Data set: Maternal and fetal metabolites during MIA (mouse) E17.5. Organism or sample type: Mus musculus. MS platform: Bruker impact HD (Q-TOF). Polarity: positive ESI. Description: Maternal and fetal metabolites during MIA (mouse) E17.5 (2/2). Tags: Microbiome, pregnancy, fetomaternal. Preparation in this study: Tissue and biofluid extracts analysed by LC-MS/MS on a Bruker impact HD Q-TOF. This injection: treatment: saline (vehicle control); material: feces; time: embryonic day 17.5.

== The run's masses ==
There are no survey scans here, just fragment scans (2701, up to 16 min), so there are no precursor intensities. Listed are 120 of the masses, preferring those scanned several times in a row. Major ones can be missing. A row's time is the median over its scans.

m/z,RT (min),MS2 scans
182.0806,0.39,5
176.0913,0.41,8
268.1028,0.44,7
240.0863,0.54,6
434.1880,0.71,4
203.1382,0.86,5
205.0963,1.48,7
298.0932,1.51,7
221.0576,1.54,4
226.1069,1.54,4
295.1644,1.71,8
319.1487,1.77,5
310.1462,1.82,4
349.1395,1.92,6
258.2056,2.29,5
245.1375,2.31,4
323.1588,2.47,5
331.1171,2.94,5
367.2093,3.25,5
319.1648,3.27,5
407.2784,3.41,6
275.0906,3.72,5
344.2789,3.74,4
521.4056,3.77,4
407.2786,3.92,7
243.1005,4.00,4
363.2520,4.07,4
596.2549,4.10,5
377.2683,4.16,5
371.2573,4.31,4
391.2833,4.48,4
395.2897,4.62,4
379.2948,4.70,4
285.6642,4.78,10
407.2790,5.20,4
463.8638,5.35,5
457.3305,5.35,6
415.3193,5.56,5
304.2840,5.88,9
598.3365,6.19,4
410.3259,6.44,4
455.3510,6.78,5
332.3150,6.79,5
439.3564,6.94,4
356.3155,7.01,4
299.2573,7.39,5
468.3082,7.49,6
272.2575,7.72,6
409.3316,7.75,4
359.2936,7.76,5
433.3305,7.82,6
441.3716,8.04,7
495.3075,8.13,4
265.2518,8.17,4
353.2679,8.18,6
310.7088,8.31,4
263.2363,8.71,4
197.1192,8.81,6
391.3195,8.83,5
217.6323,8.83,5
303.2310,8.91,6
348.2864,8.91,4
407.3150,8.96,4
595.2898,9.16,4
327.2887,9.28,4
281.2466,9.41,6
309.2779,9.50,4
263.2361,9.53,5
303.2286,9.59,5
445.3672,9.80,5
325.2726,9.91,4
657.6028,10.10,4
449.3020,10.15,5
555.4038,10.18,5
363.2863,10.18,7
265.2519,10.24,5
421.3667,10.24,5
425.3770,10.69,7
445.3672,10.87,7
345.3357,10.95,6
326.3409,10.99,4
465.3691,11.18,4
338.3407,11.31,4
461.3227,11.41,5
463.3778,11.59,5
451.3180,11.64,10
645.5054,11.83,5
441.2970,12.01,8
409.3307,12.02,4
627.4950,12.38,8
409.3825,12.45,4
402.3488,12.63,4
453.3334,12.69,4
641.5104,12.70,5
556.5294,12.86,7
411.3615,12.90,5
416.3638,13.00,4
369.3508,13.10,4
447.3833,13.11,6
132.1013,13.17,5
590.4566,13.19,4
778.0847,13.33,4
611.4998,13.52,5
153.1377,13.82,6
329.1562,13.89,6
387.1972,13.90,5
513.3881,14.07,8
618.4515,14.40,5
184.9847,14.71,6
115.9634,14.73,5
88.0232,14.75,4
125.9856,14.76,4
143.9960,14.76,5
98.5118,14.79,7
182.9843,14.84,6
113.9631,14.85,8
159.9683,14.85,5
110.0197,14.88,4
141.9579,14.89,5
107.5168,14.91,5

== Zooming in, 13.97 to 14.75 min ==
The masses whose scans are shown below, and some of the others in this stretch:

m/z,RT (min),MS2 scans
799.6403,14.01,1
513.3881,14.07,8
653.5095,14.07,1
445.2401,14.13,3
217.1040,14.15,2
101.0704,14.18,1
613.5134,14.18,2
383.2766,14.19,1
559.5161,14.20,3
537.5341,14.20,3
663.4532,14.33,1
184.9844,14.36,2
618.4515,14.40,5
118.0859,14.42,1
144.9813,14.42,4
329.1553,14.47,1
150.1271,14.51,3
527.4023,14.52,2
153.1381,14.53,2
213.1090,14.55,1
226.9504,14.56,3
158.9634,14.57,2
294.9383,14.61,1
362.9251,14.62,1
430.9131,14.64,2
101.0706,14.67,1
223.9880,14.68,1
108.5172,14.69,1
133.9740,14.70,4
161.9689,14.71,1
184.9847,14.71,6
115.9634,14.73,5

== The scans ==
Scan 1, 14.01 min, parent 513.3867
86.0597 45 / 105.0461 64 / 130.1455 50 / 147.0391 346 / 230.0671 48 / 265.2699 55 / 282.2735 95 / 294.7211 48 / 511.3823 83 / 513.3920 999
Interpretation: By mass alone: 86.0597 C4H8NO+.

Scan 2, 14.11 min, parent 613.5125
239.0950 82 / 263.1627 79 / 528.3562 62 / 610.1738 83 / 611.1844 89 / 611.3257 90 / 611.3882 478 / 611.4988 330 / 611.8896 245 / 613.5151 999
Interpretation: Unknown.

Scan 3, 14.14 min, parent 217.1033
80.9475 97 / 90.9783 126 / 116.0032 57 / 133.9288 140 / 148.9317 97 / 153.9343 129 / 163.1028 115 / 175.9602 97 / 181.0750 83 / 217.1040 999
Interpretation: Likely inorganic or metal-containing ion. A better scan would help confirm this.

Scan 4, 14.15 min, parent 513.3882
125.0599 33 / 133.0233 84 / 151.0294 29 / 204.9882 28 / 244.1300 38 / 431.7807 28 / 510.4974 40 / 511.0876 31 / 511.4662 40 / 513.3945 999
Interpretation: By mass alone: 125.0599 C7H9O2+.

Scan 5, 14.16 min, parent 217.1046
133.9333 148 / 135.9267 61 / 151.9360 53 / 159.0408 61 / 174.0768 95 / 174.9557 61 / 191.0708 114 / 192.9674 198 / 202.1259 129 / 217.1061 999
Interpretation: Likely inorganic or metal-containing ion. A better scan would help confirm this.

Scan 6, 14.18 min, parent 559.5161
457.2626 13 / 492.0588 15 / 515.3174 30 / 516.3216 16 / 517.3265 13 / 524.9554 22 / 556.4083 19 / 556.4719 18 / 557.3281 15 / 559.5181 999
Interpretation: Ion formula C34H68N2NaO2+; adduct and structure open. Another ion of the same compound would help confirm this.

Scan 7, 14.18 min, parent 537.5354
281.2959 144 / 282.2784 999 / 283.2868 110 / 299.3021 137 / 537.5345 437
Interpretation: [M+H]+ of C34H68N2O2; a weak lead is N-[2-(hexadecanoylamino)ethyl]hexadecanamide, CCCCCCCCCCCCCCCC(=O)NCCNC(=O)CCCCCCCCCCCCCCC or something close to it. Likely class: Fatty Acyls. A better scan would help confirm this.
Peaks: 282.2784 C18H36NO+; 537.5345 C34H69N2O2+ precursor

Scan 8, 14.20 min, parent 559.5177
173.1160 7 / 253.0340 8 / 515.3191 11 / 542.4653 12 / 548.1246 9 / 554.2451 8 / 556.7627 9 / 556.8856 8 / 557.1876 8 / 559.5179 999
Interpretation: Elutes with scan 7, and the two masses fit one molecule, C34H68N2O2, as [M+H]+ there and [M+Na]+ here. So this ion is probably C34H68N2NaO2+.

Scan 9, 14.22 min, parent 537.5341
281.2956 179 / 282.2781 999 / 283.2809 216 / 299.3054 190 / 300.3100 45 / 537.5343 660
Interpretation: [M+H]+ of C34H68N2O2; a weak lead is N-[2-(hexadecanoylamino)ethyl]hexadecanamide, CCCCCCCCCCCCCCCC(=O)NCCNC(=O)CCCCCCCCCCCCCCC or something close to it.
Peaks: 281.2956 C18H37N2+; 282.2781 C18H36NO+; 299.3054 C18H39N2O+; 537.5343 C34H69N2O2+ precursor
Ranked candidates for C34H68N2O2 [M+H]+: N-[2-(hexadecanoylamino)ethyl]hexadecanamide, CCCCCCCCCCCCCCCC(=O)NCCNC(=O)CCCCCCCCCCCCCCC, p=0.40; none of these, p=0.60

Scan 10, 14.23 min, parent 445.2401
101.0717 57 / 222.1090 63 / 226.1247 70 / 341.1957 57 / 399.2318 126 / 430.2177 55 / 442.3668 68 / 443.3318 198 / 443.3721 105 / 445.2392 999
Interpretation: Neutral losses: CH2O2 to 399.2318.

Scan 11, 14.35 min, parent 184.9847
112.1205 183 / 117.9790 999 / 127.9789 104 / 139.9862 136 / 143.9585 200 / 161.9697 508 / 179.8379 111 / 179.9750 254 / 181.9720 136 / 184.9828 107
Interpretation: Likely inorganic or metal-containing ion.

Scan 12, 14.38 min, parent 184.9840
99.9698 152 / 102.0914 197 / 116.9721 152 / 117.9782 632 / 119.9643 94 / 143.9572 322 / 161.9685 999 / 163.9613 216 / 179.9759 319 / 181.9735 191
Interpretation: Likely inorganic or metal-containing ion.

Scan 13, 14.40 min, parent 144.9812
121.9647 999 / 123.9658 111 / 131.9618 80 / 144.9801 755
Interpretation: Likely inorganic or metal-containing ion.

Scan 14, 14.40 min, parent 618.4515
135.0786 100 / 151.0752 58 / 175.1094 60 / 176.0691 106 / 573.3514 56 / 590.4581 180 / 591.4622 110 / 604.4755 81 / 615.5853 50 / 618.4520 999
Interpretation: Best ion formula, uncertain: C40H60NO4+.

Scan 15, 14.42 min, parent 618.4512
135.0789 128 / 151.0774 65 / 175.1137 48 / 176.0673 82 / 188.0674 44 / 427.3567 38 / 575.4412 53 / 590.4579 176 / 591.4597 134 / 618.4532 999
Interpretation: Neutral losses: CO to 590.4579, HNCO to 575.4412.

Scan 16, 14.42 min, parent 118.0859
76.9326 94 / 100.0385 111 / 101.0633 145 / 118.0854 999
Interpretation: Ion formula C5H12NO2+; adduct and structure open.

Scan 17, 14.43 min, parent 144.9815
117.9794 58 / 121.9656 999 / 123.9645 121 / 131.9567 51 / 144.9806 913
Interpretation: Likely inorganic or metal-containing ion.

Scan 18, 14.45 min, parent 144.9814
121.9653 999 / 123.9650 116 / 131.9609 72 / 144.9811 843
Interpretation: Likely inorganic or metal-containing ion.

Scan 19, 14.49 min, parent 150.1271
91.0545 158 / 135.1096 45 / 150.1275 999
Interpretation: Ion formula C10H16N+; adduct and structure open.
Peaks: 91.0545 C7H7+; 150.1275 C10H16N+ precursor

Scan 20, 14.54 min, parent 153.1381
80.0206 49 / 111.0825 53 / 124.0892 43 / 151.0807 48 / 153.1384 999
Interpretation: Best ion formula, uncertain: C9H17N2+.

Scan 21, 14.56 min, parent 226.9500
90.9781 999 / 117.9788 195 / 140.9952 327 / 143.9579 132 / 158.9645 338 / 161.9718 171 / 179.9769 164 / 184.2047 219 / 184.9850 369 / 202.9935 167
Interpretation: Likely salt cluster ion. A better scan would help confirm this.

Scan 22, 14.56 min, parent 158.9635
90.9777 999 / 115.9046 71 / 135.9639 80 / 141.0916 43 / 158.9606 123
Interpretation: Likely salt cluster ion. A better scan would help confirm this.

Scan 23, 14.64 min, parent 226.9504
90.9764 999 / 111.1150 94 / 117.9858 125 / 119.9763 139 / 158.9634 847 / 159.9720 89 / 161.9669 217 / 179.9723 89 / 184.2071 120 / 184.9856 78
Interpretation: Likely salt cluster ion.

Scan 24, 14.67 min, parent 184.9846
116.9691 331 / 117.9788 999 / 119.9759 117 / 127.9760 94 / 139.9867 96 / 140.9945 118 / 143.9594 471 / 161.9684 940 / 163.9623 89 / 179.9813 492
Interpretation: Likely inorganic or metal-containing ion.

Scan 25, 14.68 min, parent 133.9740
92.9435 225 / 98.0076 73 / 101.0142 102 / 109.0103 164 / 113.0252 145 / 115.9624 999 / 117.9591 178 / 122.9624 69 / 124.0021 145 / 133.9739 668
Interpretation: Likely inorganic or metal-containing ion. A better scan would help confirm this.

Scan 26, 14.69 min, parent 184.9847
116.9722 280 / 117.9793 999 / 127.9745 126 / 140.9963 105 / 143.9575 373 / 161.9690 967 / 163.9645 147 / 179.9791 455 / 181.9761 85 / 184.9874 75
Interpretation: Likely inorganic or metal-containing ion.

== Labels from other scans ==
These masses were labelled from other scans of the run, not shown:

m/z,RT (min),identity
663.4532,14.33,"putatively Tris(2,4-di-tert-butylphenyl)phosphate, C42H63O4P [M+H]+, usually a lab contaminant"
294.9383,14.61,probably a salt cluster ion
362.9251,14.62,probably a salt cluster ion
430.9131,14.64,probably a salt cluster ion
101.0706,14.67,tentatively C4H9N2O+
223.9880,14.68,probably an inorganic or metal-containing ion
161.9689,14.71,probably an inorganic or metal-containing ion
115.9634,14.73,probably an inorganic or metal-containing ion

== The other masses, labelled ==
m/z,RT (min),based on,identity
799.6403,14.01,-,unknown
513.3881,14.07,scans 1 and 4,unknown
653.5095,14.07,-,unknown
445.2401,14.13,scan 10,unknown
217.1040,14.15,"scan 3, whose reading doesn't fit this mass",unknown
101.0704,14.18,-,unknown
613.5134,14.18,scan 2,unknown
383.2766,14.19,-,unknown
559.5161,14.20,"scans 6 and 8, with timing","probably [M+Na]+ of the molecule that gives 537.5341 (tentatively N-[2-(hexadecanoylamino)ethyl]hexadecanamide or an isomer), usually a lab contaminant"
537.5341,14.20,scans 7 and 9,"tentatively N-[2-(hexadecanoylamino)ethyl]hexadecanamide or an isomer, C34H68N2O2 [M+H]+, usually a lab contaminant"
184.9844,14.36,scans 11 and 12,probably an inorganic or metal-containing ion
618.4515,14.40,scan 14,tentatively C40H60NO4+
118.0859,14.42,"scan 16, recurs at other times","probably C5H12NO2+ (perhaps background, or a peak's tail)"
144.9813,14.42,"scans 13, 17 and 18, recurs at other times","probably an inorganic or metal-containing ion (perhaps background, or a peak's tail)"
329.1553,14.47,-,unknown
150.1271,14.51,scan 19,C10H16N+
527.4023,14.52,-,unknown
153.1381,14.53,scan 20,tentatively C9H17N2+
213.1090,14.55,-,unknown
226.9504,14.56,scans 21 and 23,probably a salt cluster ion
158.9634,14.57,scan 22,probably a salt cluster ion
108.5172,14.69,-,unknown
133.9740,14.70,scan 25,probably an inorganic or metal-containing ion
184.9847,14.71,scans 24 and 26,probably an inorganic or metal-containing ion

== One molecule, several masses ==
- At 14.20 min, 2 masses probably come from one molecule, tentatively N-[2-(hexadecanoylamino)ethyl]hexadecanamide or an isomer (C34H68N2O2), usually a lab contaminant: 537.5341 [M+H]+ and 559.5161 [M+Na]+.